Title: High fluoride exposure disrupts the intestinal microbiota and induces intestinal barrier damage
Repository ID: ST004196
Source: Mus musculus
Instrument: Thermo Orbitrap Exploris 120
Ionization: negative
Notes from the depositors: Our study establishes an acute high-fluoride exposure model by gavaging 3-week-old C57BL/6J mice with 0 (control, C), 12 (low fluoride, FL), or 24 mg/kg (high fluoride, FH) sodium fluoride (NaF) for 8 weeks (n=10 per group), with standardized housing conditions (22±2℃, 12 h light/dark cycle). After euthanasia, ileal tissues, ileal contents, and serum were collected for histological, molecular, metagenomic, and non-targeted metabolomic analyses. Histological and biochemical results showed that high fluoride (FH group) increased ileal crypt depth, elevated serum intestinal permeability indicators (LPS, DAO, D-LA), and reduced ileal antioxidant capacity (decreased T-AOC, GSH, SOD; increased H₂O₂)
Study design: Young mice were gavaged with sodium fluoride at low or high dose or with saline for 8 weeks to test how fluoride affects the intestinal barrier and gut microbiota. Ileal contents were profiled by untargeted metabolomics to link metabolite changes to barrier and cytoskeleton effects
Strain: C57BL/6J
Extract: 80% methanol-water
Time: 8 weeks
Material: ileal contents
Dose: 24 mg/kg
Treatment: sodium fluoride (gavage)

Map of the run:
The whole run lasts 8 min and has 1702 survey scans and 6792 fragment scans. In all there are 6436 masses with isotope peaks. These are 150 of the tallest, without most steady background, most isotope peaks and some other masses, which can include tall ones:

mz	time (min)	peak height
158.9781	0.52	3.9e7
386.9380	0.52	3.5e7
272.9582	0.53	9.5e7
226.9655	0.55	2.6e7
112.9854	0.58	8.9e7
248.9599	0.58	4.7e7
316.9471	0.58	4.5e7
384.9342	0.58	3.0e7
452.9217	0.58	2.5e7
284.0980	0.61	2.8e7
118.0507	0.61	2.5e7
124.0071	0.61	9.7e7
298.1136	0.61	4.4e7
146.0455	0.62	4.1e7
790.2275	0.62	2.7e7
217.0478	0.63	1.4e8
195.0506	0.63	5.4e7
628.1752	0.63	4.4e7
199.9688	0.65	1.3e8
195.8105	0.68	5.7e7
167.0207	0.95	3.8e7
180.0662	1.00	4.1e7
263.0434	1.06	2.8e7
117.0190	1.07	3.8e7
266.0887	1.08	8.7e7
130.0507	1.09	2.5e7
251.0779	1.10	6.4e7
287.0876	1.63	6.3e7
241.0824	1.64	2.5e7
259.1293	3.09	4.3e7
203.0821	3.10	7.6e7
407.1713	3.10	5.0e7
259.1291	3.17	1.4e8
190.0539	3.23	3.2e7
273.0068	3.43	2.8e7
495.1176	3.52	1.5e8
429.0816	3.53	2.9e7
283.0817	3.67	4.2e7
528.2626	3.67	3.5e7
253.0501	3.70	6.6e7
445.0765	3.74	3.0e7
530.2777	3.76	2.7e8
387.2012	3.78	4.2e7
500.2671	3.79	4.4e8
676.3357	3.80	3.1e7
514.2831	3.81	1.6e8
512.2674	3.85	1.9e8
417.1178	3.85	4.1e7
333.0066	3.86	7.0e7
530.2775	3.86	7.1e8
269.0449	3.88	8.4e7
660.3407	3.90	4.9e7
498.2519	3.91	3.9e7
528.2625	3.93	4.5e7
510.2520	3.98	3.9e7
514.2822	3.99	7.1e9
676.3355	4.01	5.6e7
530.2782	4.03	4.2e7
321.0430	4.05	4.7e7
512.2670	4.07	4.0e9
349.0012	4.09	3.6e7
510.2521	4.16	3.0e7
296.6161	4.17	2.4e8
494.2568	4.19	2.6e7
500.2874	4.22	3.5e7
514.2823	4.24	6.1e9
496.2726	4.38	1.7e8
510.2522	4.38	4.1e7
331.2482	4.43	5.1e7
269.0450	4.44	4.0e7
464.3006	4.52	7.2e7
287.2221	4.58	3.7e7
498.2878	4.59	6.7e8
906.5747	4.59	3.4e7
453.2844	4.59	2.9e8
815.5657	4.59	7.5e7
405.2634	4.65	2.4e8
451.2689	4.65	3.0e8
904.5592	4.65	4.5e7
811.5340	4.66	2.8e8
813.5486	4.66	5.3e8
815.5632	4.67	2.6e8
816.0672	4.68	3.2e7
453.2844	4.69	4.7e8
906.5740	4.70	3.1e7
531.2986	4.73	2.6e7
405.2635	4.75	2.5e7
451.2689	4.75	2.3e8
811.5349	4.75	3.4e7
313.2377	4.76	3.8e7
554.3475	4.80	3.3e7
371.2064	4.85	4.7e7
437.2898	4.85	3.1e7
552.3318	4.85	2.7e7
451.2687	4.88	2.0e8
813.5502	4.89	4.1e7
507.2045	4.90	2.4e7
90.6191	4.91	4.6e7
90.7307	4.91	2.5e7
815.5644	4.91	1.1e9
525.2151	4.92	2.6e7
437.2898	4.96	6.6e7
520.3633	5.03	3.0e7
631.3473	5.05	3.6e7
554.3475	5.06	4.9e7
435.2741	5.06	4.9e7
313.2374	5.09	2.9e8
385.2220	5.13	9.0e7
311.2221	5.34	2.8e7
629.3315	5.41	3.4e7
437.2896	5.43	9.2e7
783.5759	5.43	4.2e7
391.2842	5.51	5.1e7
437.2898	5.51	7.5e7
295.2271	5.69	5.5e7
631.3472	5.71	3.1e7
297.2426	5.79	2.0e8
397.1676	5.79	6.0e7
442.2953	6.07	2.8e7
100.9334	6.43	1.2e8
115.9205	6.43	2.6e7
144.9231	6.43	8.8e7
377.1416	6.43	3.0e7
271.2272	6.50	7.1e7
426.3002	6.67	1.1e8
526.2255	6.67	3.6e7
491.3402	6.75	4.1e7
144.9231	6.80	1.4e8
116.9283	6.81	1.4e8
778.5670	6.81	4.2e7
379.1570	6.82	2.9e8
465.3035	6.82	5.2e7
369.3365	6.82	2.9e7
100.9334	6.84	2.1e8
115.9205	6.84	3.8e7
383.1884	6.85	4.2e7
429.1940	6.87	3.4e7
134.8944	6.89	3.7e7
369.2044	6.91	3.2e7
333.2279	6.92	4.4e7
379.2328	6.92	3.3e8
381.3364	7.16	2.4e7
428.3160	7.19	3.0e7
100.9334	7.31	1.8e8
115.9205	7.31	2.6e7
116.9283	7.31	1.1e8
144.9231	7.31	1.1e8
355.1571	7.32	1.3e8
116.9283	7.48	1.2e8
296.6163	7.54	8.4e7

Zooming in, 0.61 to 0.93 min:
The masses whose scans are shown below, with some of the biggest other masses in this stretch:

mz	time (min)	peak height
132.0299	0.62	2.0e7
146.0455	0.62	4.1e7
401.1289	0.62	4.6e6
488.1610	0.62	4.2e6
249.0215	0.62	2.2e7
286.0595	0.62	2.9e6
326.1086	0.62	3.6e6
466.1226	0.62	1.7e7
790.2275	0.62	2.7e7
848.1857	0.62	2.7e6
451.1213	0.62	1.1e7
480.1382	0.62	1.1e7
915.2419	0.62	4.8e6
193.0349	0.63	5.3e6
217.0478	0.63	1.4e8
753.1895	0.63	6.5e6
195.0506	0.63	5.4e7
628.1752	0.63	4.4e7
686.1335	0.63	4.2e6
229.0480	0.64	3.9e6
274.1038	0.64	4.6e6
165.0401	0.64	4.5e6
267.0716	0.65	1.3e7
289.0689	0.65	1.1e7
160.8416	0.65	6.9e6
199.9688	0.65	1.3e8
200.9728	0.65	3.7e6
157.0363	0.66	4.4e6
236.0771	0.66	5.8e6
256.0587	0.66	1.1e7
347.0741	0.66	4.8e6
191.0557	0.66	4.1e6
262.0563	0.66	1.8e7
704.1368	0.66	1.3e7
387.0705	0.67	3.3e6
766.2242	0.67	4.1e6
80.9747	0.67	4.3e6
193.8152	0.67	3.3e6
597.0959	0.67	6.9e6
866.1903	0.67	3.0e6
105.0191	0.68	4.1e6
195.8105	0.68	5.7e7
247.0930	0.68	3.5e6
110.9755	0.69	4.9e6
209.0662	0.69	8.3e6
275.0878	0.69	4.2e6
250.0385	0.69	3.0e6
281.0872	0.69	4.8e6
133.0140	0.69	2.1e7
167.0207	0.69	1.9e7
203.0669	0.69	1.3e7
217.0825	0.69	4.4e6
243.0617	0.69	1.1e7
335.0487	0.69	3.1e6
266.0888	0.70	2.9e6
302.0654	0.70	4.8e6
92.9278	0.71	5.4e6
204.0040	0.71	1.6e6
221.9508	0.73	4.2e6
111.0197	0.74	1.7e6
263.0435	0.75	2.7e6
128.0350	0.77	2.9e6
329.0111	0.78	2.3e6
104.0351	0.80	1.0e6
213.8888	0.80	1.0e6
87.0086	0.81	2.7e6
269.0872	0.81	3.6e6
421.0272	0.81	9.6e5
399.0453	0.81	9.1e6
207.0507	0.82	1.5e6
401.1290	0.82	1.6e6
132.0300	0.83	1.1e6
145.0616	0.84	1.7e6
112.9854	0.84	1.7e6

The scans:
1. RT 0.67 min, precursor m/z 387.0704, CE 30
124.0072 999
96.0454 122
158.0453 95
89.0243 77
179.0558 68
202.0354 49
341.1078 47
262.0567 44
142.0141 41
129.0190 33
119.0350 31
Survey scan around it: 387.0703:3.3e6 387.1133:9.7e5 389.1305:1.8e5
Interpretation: Tentative formulas, best first: C13H16N4O8P- 0.30; C11H19N2O11S- 0.17. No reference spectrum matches.

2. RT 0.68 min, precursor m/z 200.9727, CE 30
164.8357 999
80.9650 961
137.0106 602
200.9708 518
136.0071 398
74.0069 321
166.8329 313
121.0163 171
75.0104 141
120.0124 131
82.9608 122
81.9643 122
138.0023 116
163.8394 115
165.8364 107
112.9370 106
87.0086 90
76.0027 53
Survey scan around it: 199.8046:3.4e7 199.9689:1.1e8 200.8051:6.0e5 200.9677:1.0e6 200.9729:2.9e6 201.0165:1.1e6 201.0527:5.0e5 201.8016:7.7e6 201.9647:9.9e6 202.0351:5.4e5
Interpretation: Formula: undetermined. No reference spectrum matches. The spectrum may be mixed.

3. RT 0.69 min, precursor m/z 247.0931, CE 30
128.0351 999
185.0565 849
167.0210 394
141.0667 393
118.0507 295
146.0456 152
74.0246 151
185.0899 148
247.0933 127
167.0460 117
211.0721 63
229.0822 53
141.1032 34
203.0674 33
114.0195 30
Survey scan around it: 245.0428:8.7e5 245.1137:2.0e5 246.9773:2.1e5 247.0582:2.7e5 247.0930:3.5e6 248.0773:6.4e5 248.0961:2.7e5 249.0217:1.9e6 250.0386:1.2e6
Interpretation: Tentatively gamma-glutamylthreonine, CC(O)C(NC(=O)CCC(N)C(=O)O)C(=O)O or a related isomer (C9H16N2O6, [M-H]-). Estimated probability 0.51. Class: Carboxylic acids and derivatives.
Peak assignments:
  74.0246 = C2H4NO2-
  118.0507 = C4H8NO3-
  128.0351 = C5H6NO3-
  141.0667 = C6H9N2O2-
  146.0456 = C5H8NO4-
  167.0460 = C7H7N2O3-
  185.0565 = C7H9N2O4- (loss of C2H6O2)
  211.0721 = C9H11N2O4- (loss of 2 H2O)
  229.0822 = C9H13N2O5- (loss of H2O)
  247.0933 = C9H15N2O6- precursor
Possible structures for C9H16N2O6 [M-H]- (probability):
  0.42 gamma-glutamylthreonine, CC(O)C(NC(=O)CCC(N)C(=O)O)C(=O)O
  0.05 Glu-Thr, CC(O)C(NC(=O)C(N)CCC(=O)O)C(=O)O
  0.53 something else

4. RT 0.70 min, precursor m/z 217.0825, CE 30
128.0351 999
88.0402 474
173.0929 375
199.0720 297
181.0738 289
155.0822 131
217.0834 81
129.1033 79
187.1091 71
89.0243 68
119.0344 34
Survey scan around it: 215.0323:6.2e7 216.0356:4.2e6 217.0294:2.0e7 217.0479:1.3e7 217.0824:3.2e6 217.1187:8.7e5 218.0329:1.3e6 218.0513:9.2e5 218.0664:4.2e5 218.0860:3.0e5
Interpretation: Likely Alanine glutamate, CC(N)C(=O)NC(CCC(=O)O)C(=O)O or a close isomer (C8H14N2O5, [M-H]-). Estimated probability 0.72. The spectrum may be mixed.
Peak assignments:
  88.0402 = C3H6NO2-
  89.0243 = C3H5O3-
  128.0351 = C5H6NO3- (loss of C3H7NO2)
  129.1033 = C6H13N2O- (loss of C2O4)
  155.0822 = C7H11N2O2- (loss of CH2O3)
  173.0929 = C7H13N2O3- (loss of CO2)
  199.0720 = C8H11N2O4- (loss of H2O)
  217.0834 = C8H13N2O5- precursor

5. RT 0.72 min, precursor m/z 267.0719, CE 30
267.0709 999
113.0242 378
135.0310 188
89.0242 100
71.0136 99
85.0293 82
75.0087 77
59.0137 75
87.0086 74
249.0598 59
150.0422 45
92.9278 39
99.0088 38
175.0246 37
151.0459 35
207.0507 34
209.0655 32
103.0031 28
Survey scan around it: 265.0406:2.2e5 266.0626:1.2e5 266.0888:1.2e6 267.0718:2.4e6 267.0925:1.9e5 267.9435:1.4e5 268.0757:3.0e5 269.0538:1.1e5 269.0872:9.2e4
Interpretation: C9H15O9-; most likely C9H16O9 as [M-H]-. No structure assigned. Estimated probability 0.96.
Peak assignments:
  59.0137 = C2H3O2-
  71.0136 = C3H3O2-
  75.0087 = C2H3O3-
  85.0293 = C4H5O2-
  87.0086 = C3H3O3-
  89.0242 = C3H5O3-
  99.0088 = C4H3O3-
  103.0031 = C3H3O4-
  113.0242 = C5H5O3-
  175.0246 = C6H7O6- (loss of C3H8O3)
  207.0507 = C7H11O7- (loss of C2H4O2)
  209.0655 = C7H13O7- (loss of C2H2O2)
  267.0709 = C9H15O9- precursor
Possible structures for C9H16O9 [M-H]- (probability):
  0.06 O=C(O)C1OC(OCC(O)CO)C(O)C(O)C1O (in silico)
  0.05 O=C(O)C1OC(C(O)C(O)CO)C(O)C(O)C1O
  0.04 O=C(O)C1OC(OC(CO)CO)C(O)C(O)C1O (in silico)
  0.85 something else

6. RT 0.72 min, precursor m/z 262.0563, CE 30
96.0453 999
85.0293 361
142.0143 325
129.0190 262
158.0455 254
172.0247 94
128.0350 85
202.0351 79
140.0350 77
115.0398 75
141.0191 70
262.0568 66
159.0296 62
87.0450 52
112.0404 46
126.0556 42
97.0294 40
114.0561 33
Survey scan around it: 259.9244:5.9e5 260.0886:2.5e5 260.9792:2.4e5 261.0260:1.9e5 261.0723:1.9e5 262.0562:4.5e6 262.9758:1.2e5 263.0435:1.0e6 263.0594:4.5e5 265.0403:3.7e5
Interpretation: Ion formula C9H12NO8-; adduct and structure open. Estimated probability 0.99.
Peak assignments:
  85.0293 = C4H5O2-
  87.0450 = C4H7O2-
  96.0453 = C5H6NO-
  112.0404 = C5H6NO2-
  115.0398 = C5H7O3-
  126.0556 = C6H8NO2-
  128.0350 = C5H6NO3-
  129.0190 = C5H5O4-
  140.0350 = C6H6NO3-
  141.0191 = C6H5O4-
  142.0143 = C5H4NO4-
  158.0455 = C6H8NO4-
  159.0296 = C6H7O5-
  172.0247 = C6H6NO5- (loss of C3H6O3)
  202.0351 = C7H8NO6- (loss of C2H4O2)
  262.0568 = C9H12NO8- precursor

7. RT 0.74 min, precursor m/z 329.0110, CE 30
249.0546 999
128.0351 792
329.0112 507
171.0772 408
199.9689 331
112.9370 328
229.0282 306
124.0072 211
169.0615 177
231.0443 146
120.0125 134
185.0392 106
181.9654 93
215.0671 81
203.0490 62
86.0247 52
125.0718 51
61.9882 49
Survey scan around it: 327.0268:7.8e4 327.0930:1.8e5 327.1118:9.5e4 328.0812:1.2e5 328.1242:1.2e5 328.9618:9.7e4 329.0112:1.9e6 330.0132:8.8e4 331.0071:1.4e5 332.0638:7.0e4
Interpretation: C8H13N2O8S2-; most likely C8H14N2O8S2 as [M-H]-. No structure assigned. Estimated probability 1.00.
Peak assignments:
  86.0247 = C3H4NO2-
  112.9370 = HO3S2-
  120.0125 = C3H6NO2S-
  124.0072 = C2H6NO3S-
  125.0718 = C6H9N2O-
  128.0351 = C5H6NO3-
  169.0615 = C7H9N2O3-
  171.0772 = C7H11N2O3-
  185.0392 = C7H9N2O2S-
  199.9689 = C3H6NO5S2-
  203.0490 = C7H11N2O3S-
  215.0671 = C8H11N2O5-
  229.0282 = C8H9N2O4S-
  231.0443 = C8H11N2O4S- (loss of H2O4S)
  249.0546 = C8H13N2O5S- (loss of SO3)
  329.0112 = C8H13N2O8S2- precursor
Possible structures for C8H14N2O8S2 [M-H]- (probability):
  0.22 NC(CCC(=O)NC(CSS(=O)(=O)O)C(=O)O)C(=O)O (in silico)
  0.03 NC(CSS(=O)(=O)O)C(=O)NC(CCC(=O)O)C(=O)O
  0.75 something else

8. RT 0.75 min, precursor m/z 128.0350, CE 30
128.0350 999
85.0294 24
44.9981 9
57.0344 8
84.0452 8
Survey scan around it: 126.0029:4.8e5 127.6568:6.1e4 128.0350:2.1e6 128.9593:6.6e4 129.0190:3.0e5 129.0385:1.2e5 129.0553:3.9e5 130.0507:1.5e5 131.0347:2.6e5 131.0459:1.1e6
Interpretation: Comes out with scan 7, whose fragments include this mass, so it may be a piece formed before the scan. From this scan alone: Ion formula C5H6NO3-; adduct and structure open. Possibly formed in the source. Estimated probability 1.00.
Peak assignments:
  44.9981 = CHO2- (loss of C4H5NO)
  57.0344 = C3H5O- (loss of C2HNO2)
  84.0452 = C4H6NO- (loss of CO2)
  85.0294 = C4H5O2- (loss of HNCO)
  128.0350 = C5H6NO3- precursor

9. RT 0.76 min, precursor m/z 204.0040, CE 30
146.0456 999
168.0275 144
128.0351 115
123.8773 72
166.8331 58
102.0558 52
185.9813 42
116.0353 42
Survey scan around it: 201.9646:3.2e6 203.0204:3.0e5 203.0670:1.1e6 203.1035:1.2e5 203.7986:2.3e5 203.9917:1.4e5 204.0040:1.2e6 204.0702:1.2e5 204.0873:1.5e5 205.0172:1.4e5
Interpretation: Mass differences fit HCl to 168.0275. Formula: undetermined. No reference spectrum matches.

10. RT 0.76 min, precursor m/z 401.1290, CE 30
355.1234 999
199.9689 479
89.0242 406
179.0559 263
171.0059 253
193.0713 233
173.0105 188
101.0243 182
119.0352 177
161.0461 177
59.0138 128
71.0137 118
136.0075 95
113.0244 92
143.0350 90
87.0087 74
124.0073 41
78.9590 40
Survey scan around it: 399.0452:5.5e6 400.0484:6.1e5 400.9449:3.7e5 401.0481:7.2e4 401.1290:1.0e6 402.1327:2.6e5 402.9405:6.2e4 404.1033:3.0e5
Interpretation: Ion formula C14H25O13-; adduct and structure open. Estimated probability 1.00.
Peak assignments:
  59.0138 = C2H3O2-
  71.0137 = C3H3O2-
  87.0087 = C3H3O3-
  89.0242 = C3H5O3-
  101.0243 = C4H5O3-
  113.0244 = C5H5O3-
  119.0352 = C4H7O4-
  143.0350 = C6H7O4-
  161.0461 = C6H9O5-
  179.0559 = C6H11O6-
  193.0713 = C7H13O6-
  355.1234 = C13H23O11- (loss of CH2O2)

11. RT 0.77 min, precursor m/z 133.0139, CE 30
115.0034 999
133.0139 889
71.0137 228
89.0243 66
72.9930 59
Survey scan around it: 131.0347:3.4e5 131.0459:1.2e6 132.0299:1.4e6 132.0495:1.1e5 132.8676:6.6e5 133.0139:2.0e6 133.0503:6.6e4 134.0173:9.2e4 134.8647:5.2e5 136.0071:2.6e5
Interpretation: Malic acid, C4H6O5, [M-H]-, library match (level 2). SMILES O=C(O)C(O)CC(=O)O.
Peak assignments:
  71.0137 = C3H3O2- (loss of CH2O3)
  72.9930 = C2HO3- (loss of C2H4O2)
  89.0243 = C3H5O3- (loss of CO2)
  115.0034 = C4H3O4- (loss of H2O)
  133.0139 = C4H5O5- precursor

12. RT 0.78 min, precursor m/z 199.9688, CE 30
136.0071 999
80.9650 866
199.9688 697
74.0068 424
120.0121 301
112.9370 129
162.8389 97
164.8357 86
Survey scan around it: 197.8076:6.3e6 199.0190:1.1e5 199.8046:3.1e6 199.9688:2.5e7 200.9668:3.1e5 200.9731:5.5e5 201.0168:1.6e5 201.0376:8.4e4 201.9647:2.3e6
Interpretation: [M-H]-, C3H7NO5S2, NC(CSS(=O)(=O)O)C(=O)O, Cysteine-S-sulfate [level 2].
Peak assignments:
  74.0068 = C2H4NS-
  80.9650 = HO3S-
  112.9370 = HO3S2- (loss of C3H5NO2)
  120.0121 = C3H6NO2S- (loss of SO3)
  136.0071 = C3H6NO3S- (loss of O2S)
  199.9688 = C3H6NO5S2- precursor

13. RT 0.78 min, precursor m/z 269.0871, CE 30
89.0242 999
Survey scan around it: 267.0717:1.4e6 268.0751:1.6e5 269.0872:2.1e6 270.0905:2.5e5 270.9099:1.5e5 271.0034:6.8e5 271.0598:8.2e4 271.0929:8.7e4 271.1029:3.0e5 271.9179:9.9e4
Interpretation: Ion formula C9H17O9-; adduct and structure open. Estimated probability 0.99.
Peak assignments:
  89.0242 = C3H5O3-

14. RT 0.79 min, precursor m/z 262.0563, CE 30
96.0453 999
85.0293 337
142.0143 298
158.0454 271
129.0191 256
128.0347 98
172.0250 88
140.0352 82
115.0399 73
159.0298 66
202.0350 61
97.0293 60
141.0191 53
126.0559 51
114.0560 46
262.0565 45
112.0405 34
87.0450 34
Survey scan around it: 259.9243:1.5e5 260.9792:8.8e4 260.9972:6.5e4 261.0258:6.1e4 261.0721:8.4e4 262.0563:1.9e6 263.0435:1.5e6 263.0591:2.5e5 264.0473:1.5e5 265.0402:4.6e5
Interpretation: Ion formula C9H12NO8-; adduct and structure open. Estimated probability 0.99.
Peak assignments:
  85.0293 = C4H5O2-
  96.0453 = C5H6NO-
  97.0293 = C5H5O2-
  114.0560 = C5H8NO2-
  115.0399 = C5H7O3-
  126.0559 = C6H8NO2-
  128.0347 = C5H6NO3-
  129.0191 = C5H5O4-
  140.0352 = C6H6NO3-
  141.0191 = C6H5O4-
  142.0143 = C5H4NO4-
  158.0454 = C6H8NO4-
  159.0298 = C6H7O5-
  172.0250 = C6H6NO5- (loss of C3H6O3)
  202.0350 = C7H8NO6- (loss of C2H4O2)
  262.0565 = C9H12NO8- precursor

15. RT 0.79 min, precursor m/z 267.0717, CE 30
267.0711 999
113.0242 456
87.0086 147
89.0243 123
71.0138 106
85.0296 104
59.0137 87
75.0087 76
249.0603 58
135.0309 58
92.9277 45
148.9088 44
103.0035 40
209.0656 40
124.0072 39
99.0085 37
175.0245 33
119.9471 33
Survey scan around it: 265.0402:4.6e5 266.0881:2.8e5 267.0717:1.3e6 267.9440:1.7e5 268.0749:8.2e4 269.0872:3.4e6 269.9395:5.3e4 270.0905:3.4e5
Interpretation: C9H15O9-; most likely C9H16O9 as [M-H]-. No structure assigned. Estimated probability 0.96.
Peak assignments:
  59.0137 = C2H3O2-
  71.0138 = C3H3O2-
  75.0087 = C2H3O3-
  85.0296 = C4H5O2-
  87.0086 = C3H3O3-
  89.0243 = C3H5O3-
  99.0085 = C4H3O3-
  103.0035 = C3H3O4-
  113.0242 = C5H5O3-
  175.0245 = C6H7O6- (loss of C3H8O3)
  209.0656 = C7H13O7- (loss of C2H2O2)
  249.0603 = C9H13O8- (loss of H2O)
  267.0711 = C9H15O9- precursor
Possible structures for C9H16O9 [M-H]- (probability):
  0.06 O=C(O)C1OC(OCC(O)CO)C(O)C(O)C1O (in silico)
  0.05 O=C(O)C1OC(C(O)C(O)CO)C(O)C(O)C1O
  0.04 O=C(O)C1OC(OC(CO)CO)C(O)C(O)C1O (in silico)
  0.85 something else

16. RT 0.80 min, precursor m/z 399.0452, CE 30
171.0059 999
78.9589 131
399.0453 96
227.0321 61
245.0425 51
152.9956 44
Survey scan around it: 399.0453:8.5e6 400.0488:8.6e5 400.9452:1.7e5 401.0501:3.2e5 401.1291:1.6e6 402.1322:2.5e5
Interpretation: [M-H]- of C9H22O13P2; best candidate, uncertain: bis(glycerophospho)glycerol, O=P(O)(OCC(O)CO)OCC(O)COP(=O)(O)OCC(O)CO. Estimated probability 0.64.
Peak assignments:
  78.9589 = O3P-
  152.9956 = C3H6O5P-
  171.0059 = C3H8O6P-
  227.0321 = C6H12O7P-
  245.0425 = C6H14O8P-
  399.0453 = C9H21O13P2- precursor
Possible structures for C9H22O13P2 [M-H]- (probability):
  0.64 bis(glycerophospho)glycerol, O=P(O)(OCC(O)CO)OCC(O)COP(=O)(O)OCC(O)CO
  0.03 O=P(O)(OCC(O)CO)OP(=O)(OCC(O)CO)OCC(O)CO
  0.33 something else

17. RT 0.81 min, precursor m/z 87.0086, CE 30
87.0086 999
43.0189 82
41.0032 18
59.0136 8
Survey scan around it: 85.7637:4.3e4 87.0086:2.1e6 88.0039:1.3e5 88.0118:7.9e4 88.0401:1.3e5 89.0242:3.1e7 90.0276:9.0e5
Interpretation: Ion formula C3H3O3-; adduct and structure open. Possibly formed in the source. Estimated probability 1.00.
Peak assignments:
  41.0032 = C2HO- (loss of CH2O2)
  43.0189 = C2H3O- (loss of CO2)
  59.0136 = C2H3O2- (loss of CO)
  87.0086 = C3H3O3- precursor

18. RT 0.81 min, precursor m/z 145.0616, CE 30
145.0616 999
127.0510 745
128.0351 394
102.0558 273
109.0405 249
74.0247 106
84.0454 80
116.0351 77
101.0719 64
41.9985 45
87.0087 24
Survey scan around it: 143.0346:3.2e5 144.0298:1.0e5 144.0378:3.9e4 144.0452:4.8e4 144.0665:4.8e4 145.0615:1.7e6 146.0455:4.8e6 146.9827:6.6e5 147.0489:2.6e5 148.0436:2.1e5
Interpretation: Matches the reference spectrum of Glutamine. Formula C5H10N2O3, ion [M-H]-, structure NC(=O)CCC(N)C(=O)O. The spectrum does not separate it from Ala-gly (CC(N)C(O)=NCC(=O)O).
Peak assignments:
  74.0247 = C2H4NO2- (loss of C3H5NO)
  84.0454 = C4H6NO- (loss of CH3NO2)
  87.0087 = C3H3O3- (loss of C2H6N2)
  101.0719 = C4H9N2O- (loss of CO2)
  102.0558 = C4H8NO2- (loss of HNCO)
  109.0405 = C5H5N2O- (loss of 2 H2O)
  116.0351 = C4H6NO3- (loss of CH3N)
  127.0510 = C5H7N2O2- (loss of H2O)
  128.0351 = C5H6NO3- (loss of NH3)
  145.0616 = C5H9N2O3- precursor

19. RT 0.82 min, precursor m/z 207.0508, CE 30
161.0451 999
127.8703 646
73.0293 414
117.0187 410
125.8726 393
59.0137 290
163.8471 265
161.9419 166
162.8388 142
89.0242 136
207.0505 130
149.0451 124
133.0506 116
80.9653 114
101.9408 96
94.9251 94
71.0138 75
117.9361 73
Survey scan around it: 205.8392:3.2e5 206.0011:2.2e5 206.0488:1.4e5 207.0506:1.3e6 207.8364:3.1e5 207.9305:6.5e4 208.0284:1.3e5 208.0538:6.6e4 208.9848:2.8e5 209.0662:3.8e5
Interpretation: Ion formula C7H11O7-; adduct and structure open. Estimated probability 1.00.
Peak assignments:
  59.0137 = C2H3O2-
  71.0138 = C3H3O2-
  73.0293 = C3H5O2-
  89.0242 = C3H5O3-
  117.0187 = C4H5O4- (loss of C3H6O3)
  133.0506 = C5H9O4- (loss of C2H2O3)
  149.0451 = C5H9O5- (loss of C2H2O2)
  161.0451 = C6H9O5- (loss of CH2O2)
  207.0505 = C7H11O7- precursor

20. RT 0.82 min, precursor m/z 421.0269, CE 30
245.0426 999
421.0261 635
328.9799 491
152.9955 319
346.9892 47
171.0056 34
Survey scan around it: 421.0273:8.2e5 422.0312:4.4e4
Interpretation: Appears at about the same time as scan 16, and the two masses fit one molecule, C9H22O13P2, as [M-H]- there and [M+Na-2H]- here. [M+Na-2H]- of C9H22O13P2; best candidate, uncertain: bis(glycerophospho)glycerol, O=P(O)(OCC(O)CO)OCC(O)COP(=O)(O)OCC(O)CO. Another ion of the same compound would help confirm this. Estimated probability 0.57.
Peak assignments:
  245.0426 = C6H14O8P-
  328.9799 = C6H12NaO10P2- (loss of C3H8O3)
  421.0261 = C9H20NaO13P2- precursor

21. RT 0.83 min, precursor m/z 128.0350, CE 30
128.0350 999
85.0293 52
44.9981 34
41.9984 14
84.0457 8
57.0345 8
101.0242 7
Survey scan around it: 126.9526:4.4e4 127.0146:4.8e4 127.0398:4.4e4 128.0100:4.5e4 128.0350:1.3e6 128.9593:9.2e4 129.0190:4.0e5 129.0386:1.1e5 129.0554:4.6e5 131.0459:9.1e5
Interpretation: Comes out with scan 7, which has this ion among its fragments, so it may be a piece broken off in the ion source. Going by this scan only: Ion formula C5H6NO3-; adduct and structure open. Possibly formed in the source. Estimated probability 1.00.
Peak assignments:
  41.9984 = CNO- (loss of C4H6O2)
  44.9981 = CHO2- (loss of C4H5NO)
  57.0345 = C3H5O- (loss of C2HNO2)
  84.0457 = C4H6NO- (loss of CO2)
  85.0293 = C4H5O2- (loss of HNCO)
  101.0242 = C4H5O3- (loss of HCN)
  128.0350 = C5H6NO3- precursor

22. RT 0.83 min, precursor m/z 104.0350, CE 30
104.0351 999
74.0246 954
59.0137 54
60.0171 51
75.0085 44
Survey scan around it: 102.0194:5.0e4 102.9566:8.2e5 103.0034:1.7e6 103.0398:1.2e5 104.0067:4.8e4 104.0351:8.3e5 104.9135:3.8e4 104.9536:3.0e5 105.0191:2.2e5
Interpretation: Ion formula C3H6NO3-; adduct and structure open. Estimated probability 1.00. Class: Carboxylic acids and derivatives.
Peak assignments:
  59.0137 = C2H3O2- (loss of CH3NO)
  74.0246 = C2H4NO2- (loss of CH2O)
  75.0085 = C2H3O3- (loss of CH3N)
  104.0351 = C3H6NO3- precursor

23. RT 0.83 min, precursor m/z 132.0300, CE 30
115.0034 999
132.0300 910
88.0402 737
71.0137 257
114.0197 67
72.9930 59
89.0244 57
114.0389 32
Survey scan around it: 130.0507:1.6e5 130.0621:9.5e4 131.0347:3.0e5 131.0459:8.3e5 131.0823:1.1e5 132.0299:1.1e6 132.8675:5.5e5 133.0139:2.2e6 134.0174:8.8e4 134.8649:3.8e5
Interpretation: Aspartic acid, NC(CC(=O)O)C(=O)O; C4H7NO4, [M-H]-. No standard was run. Estimated probability 0.95.
Peak assignments:
  71.0137 = C3H3O2- (loss of CH3NO2)
  72.9930 = C2HO3- (loss of C2H5NO)
  88.0402 = C3H6NO2- (loss of CO2)
  89.0244 = C3H5O3- (loss of HNCO)
  114.0197 = C4H4NO3- (loss of H2O)
  115.0034 = C4H3O4- (loss of NH3)
  132.0300 = C4H6NO4- precursor
Possible structures for C4H7NO4 [M-H]- (probability):
  0.95 Aspartic acid, NC(CC(=O)O)C(=O)O
  0.05 something else

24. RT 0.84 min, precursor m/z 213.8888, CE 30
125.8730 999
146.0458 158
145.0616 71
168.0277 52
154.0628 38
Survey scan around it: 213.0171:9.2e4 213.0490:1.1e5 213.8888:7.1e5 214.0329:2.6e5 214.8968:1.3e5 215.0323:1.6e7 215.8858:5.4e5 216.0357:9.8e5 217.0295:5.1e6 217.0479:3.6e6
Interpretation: Reads as inorganic or metal-containing ion. Estimated probability 0.80.

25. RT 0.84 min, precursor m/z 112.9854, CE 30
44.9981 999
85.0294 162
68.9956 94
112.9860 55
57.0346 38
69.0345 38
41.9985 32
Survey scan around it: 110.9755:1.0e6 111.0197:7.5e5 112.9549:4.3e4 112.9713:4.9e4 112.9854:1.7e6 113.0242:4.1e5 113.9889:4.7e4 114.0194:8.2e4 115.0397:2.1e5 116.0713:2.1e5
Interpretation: C2F3O2-; most likely C2HF3O2 as [M-H]-. No structure assigned. Much of the strong signal is not assigned to this ion.

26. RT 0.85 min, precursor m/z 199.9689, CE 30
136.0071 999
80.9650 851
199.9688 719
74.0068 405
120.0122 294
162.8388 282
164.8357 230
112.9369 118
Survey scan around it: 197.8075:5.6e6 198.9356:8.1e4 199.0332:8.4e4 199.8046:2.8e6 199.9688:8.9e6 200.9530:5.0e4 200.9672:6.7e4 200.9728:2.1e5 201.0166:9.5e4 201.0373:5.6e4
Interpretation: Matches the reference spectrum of Cysteine-S-sulfate. Formula C3H7NO5S2, ion [M-H]-, structure C(SS(=O)(=O)O)C(N)C(=O)O.
Peak assignments:
  74.0068 = C2H4NS-
  80.9650 = HO3S-
  112.9369 = HO3S2- (loss of C3H5NO2)
  120.0122 = C3H6NO2S- (loss of SO3)
  136.0071 = C3H6NO3S- (loss of O2S)
  199.9688 = C3H6NO5S2- precursor

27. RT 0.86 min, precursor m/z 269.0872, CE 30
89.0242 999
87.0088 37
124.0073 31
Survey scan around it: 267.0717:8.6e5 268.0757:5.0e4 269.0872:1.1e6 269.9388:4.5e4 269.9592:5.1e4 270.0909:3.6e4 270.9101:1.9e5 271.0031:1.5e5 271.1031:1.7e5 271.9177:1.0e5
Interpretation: Ion formula C9H17O9-; adduct and structure open. Estimated probability 0.96.
Peak assignments:
  89.0242 = C3H5O3-

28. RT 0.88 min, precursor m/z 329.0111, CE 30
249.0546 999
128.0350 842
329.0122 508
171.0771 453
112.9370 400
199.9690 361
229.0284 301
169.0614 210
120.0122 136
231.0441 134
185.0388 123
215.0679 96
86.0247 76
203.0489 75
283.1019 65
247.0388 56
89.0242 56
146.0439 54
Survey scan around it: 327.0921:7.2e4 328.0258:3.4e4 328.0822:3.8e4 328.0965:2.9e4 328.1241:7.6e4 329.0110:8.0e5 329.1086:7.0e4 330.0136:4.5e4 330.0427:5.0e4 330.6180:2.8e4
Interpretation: C8H13N2O8S2-; most likely C8H14N2O8S2 as [M-H]-. No structure assigned. Estimated probability 0.99.
Peak assignments:
  86.0247 = C3H4NO2-
  89.0242 = C3H5O3-
  112.9370 = HO3S2-
  120.0122 = C3H6NO2S-
  128.0350 = C5H6NO3-
  169.0614 = C7H9N2O3-
  171.0771 = C7H11N2O3-
  185.0388 = C7H9N2O2S-
  199.9690 = C3H6NO5S2-
  203.0489 = C7H11N2O3S-
  229.0284 = C8H9N2O4S-
  231.0441 = C8H11N2O4S- (loss of H2O4S)
  247.0388 = C8H11N2O5S- (loss of H2O3S)
  249.0546 = C8H13N2O5S- (loss of SO3)
  329.0122 = C8H13N2O8S2- precursor
Possible structures for C8H14N2O8S2 [M-H]- (probability):
  0.22 NC(CCC(=O)NC(CSS(=O)(=O)O)C(=O)O)C(=O)O (in silico)
  0.03 NC(CSS(=O)(=O)O)C(=O)NC(CCC(=O)O)C(=O)O
  0.75 something else

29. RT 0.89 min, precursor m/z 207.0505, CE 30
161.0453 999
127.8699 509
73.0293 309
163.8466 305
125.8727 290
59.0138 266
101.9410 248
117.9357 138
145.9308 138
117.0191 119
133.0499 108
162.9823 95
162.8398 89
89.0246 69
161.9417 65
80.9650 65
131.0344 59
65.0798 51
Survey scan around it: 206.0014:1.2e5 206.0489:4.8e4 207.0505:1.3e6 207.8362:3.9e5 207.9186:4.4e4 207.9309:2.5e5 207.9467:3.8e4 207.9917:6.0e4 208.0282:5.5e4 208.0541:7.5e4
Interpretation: Ion formula C7H11O7-; adduct and structure open. Estimated probability 0.98.
Peak assignments:
  59.0138 = C2H3O2-
  73.0293 = C3H5O2-
  89.0246 = C3H5O3-
  117.0191 = C4H5O4- (loss of C3H6O3)
  131.0344 = C5H7O4- (loss of C2H4O3)
  133.0499 = C5H9O4- (loss of C2H2O3)
  161.0453 = C6H9O5- (loss of CH2O2)

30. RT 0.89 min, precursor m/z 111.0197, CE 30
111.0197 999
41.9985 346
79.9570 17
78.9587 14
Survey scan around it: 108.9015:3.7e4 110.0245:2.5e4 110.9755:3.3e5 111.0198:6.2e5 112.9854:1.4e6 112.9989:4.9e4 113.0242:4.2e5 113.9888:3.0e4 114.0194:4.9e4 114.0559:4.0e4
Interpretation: C4H3N2O2-; most likely C4H4N2O2 as [M-H]-. No structure assigned. Estimated probability 0.97.
Peak assignments:
  41.9985 = CNO- (loss of C3H3NO)
  111.0197 = C4H3N2O2- precursor
Possible structures for C4H4N2O2 [M-H]- (probability):
  0.37 Uracil, O=c1cc[nH]c(=O)[nH]1
  0.05 2-methylideneimidazolidine-4,5-dione, C=C1NC(=O)C(=O)N1
  0.03 5-methylimidazole-2,4-dione, CC1=NC(=O)NC1=O
  0.03 pyrazine-2,5-diol, Oc1cnc(O)cn1
  0.52 something else

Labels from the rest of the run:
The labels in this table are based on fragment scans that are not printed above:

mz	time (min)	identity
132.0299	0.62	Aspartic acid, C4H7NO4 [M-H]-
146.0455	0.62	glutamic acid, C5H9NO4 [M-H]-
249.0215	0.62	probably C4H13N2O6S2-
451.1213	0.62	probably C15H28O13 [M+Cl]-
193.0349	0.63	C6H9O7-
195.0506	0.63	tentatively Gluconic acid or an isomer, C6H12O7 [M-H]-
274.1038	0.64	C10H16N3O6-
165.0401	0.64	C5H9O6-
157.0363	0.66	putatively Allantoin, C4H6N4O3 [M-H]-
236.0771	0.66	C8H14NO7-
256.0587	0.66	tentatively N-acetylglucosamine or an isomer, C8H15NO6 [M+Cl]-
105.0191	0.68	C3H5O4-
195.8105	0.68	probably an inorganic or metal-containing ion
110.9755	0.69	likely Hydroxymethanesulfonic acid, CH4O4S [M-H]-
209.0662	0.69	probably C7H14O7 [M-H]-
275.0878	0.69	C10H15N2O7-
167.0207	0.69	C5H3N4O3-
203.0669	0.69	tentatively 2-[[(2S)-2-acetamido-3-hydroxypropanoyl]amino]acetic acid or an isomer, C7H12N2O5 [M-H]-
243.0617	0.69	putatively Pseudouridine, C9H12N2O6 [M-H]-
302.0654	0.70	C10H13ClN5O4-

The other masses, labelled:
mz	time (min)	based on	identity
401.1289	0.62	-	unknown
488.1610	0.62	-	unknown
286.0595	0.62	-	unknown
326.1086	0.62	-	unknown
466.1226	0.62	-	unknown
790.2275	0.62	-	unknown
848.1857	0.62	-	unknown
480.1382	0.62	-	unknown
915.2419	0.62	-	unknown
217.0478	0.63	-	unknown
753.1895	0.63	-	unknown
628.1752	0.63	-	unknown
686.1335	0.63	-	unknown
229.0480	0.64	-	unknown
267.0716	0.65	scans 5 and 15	probably C9H16O9 [M-H]-
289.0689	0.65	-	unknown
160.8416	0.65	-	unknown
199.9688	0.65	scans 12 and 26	putatively Cysteine-S-sulfate, C3H7NO5S2 [M-H]-
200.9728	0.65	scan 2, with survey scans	probably an isotope peak of 199.9688
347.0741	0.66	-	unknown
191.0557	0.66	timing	probably [M-H-H2O]- of the molecule that gives 209.0662 (C7H14O7)
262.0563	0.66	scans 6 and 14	C9H12NO8-
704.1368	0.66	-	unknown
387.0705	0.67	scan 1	unknown
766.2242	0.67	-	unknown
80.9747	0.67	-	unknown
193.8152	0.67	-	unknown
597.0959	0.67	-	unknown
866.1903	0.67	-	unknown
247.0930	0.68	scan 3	tentatively gamma-glutamylthreonine or an isomer, C9H16N2O6 [M-H]-
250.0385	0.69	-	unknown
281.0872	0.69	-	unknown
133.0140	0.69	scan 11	putatively Malic acid, C4H6O5 [M-H]-
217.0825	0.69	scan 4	likely Alanine glutamate or an isomer, C8H14N2O5 [M-H]- (the spectrum may be mixed)
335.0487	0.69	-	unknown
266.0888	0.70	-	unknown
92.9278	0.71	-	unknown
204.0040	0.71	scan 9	unknown
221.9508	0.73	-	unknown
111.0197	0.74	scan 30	probably C4H4N2O2 [M-H]-
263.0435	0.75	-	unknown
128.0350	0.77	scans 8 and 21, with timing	C5H6NO3-, probably an in-source fragment of the molecule that gives 329.0111 (C8H14N2O8S2)
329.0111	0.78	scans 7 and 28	probably C8H14N2O8S2 [M-H]-
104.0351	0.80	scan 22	C3H6NO3-
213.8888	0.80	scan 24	probably an inorganic or metal-containing ion
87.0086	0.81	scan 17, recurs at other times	C3H3O3- (perhaps background, or a peak's tail)
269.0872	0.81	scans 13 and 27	C9H17O9-
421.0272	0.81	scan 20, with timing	probably [M+Na-2H]- of the molecule that gives 399.0453 (tentatively bis(glycerophospho)glycerol)
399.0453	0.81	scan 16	tentatively bis(glycerophospho)glycerol, C9H22O13P2 [M-H]-
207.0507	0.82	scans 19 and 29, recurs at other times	C7H11O7- (perhaps background, or a peak's tail)
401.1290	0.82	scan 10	C14H25O13-
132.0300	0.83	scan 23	Aspartic acid, C4H7NO4 [M-H]-
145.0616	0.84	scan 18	putatively Glutamine or an isomer, C5H10N2O3 [M-H]-
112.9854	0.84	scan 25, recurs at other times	probably C2HF3O2 [M-H]- (the spectrum may be mixed) (perhaps background, or a peak's tail)

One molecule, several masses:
- At 0.69 min, 2 masses probably come from one molecule, C7H14O7: 209.0662 [M-H]- and 191.0557 [M-H-H2O]-.
- At 0.78 min, 2 masses probably come from one molecule, C8H14N2O8S2: 329.0111 [M-H]- and 128.0350 fragment.
- At 0.81 min, 2 masses probably come from one molecule, tentatively bis(glycerophospho)glycerol (C9H22O13P2): 399.0453 [M-H]- and 421.0272 [M+Na-2H]-.